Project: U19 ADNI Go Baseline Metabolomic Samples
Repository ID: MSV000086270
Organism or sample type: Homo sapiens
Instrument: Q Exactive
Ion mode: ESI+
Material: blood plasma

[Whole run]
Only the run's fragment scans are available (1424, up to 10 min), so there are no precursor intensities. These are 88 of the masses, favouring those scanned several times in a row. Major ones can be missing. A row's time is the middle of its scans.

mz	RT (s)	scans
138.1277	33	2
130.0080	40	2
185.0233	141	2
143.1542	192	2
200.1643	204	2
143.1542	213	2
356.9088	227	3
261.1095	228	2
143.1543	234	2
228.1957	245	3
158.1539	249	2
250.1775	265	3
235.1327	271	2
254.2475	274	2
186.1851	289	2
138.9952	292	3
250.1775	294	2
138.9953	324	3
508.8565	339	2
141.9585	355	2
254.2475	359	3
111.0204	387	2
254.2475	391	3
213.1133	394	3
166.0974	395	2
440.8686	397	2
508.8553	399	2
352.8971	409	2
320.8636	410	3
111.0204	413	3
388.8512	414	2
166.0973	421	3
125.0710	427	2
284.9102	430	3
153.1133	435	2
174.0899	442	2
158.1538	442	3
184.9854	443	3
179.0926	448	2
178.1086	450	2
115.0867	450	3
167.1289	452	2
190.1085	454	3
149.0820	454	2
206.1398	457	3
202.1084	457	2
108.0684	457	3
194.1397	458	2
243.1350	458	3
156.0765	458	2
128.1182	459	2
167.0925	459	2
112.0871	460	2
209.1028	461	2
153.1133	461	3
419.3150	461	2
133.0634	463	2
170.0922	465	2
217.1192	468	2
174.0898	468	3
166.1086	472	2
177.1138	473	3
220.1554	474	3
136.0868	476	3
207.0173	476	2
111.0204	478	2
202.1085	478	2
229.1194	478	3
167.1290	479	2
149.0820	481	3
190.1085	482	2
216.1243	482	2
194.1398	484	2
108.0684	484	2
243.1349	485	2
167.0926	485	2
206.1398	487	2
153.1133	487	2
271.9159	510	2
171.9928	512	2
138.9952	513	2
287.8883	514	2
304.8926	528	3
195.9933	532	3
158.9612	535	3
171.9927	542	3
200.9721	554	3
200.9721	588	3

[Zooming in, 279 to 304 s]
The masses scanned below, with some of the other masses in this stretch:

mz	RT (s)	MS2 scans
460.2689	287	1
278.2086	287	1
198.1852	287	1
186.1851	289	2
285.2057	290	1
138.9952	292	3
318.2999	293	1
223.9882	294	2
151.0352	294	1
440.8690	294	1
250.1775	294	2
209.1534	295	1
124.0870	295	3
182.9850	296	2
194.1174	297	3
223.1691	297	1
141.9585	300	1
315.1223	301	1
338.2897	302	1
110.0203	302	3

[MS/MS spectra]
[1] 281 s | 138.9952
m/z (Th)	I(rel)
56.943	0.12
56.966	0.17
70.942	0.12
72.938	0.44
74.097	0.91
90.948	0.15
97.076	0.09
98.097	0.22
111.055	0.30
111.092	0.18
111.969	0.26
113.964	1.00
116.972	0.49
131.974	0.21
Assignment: Reads as inorganic or metal-containing ion.

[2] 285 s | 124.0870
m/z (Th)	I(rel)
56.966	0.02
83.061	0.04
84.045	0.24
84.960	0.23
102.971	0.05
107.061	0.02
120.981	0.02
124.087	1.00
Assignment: Tentative composition C6H10N3+. The call may need more than this one scan.

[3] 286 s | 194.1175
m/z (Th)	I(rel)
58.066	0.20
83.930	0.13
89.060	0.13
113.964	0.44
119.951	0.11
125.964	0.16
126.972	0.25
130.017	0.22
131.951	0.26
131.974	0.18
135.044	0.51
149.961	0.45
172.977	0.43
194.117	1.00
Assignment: Ion formula C11H16NO2+; adduct and structure open. This scan alone may not settle the call. Some main peaks are unassigned, so the spectrum may be mixed.

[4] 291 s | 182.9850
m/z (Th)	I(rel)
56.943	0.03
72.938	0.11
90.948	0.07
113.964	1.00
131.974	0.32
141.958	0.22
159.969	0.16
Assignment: Reads as inorganic or metal-containing ion.

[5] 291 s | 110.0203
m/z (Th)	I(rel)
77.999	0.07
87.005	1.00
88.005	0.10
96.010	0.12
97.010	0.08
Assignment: Reads as inorganic or metal-containing ion. This scan alone may not settle the call.

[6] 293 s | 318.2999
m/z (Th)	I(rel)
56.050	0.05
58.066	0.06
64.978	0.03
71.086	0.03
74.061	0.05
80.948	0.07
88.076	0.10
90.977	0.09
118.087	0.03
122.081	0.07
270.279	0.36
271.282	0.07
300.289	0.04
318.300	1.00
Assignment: [M+H]+ of C18H39NO3; a weak lead is N,N-bis(2-hydroxyethyl)tetradecan-1-amine oxide, CCCCCCCCCCCCCC[N+]([O-])(CCO)CCO or something close to it. Likely class: Organonitrogen compounds.
Peak formulas, by exact mass:
56.050 C3H6N+
58.066 C3H8N+
71.086 C5H11+
74.061 C3H8NO+
88.076 C4H10NO+
118.087 C5H12NO2+
122.081 C4H12NO3+
270.279 C17H36NO+ loss of CH4O2
300.289 C18H38NO2+ loss of H2O
318.300 C18H40NO3+ precursor

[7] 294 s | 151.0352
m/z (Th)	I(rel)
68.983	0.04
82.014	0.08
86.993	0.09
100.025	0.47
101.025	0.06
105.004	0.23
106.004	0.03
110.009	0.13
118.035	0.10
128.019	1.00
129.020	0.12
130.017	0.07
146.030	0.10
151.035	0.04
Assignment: Likely magnesium adduct ion: MgC5H7N2O2+.

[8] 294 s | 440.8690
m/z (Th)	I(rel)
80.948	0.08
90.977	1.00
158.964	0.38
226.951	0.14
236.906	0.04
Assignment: Reads as inorganic or metal-containing ion.

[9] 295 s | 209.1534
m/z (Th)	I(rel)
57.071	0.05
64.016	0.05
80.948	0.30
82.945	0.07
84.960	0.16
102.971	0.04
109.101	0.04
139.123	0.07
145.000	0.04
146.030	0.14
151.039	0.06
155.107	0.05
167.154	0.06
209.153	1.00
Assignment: Ion formula C13H21O2+; adduct and structure open. This scan alone may not settle the call.

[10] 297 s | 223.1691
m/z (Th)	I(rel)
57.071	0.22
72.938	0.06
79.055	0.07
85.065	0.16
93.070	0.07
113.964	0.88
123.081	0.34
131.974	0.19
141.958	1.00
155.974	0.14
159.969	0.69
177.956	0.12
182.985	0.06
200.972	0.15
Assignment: Likely formula C14H22O2 ([M+H]+, ion C14H23O2+). Some main peaks are unassigned, so the spectrum may be mixed.

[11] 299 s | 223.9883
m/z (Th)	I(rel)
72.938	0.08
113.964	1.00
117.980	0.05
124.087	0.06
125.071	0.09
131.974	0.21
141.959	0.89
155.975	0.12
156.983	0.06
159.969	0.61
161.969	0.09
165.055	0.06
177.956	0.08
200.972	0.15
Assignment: Reads as inorganic or metal-containing ion.

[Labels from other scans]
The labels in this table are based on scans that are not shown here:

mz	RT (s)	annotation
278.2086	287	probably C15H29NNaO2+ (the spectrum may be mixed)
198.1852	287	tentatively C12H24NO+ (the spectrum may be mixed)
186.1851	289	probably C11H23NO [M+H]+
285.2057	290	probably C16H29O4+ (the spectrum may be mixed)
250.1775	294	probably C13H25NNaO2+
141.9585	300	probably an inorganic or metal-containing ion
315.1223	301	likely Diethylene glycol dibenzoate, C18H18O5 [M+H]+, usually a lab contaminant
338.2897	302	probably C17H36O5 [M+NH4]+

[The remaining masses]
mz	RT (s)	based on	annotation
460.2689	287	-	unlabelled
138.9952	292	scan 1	probably an inorganic or metal-containing ion
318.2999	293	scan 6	tentatively N,N-bis(2-hydroxyethyl)tetradecan-1-amine oxide or an isomer, C18H39NO3 [M+H]+, usually a lab contaminant
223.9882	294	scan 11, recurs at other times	probably an inorganic or metal-containing ion (perhaps background, or a peak's tail)
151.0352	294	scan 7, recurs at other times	probably a magnesium adduct ion (perhaps background, or a peak's tail)
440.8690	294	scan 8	probably an inorganic or metal-containing ion
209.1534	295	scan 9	probably C13H21O2+
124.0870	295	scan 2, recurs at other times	tentatively C6H10N3+ (perhaps background, or a peak's tail)
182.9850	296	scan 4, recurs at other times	probably an inorganic or metal-containing ion (perhaps background, or a peak's tail)
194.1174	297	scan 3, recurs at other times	probably C11H16NO2+ (the spectrum may be mixed) (perhaps background, or a peak's tail)
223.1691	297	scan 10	probably C14H22O2 [M+H]+ (the spectrum may be mixed)
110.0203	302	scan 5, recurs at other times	probably an inorganic or metal-containing ion (perhaps background, or a peak's tail)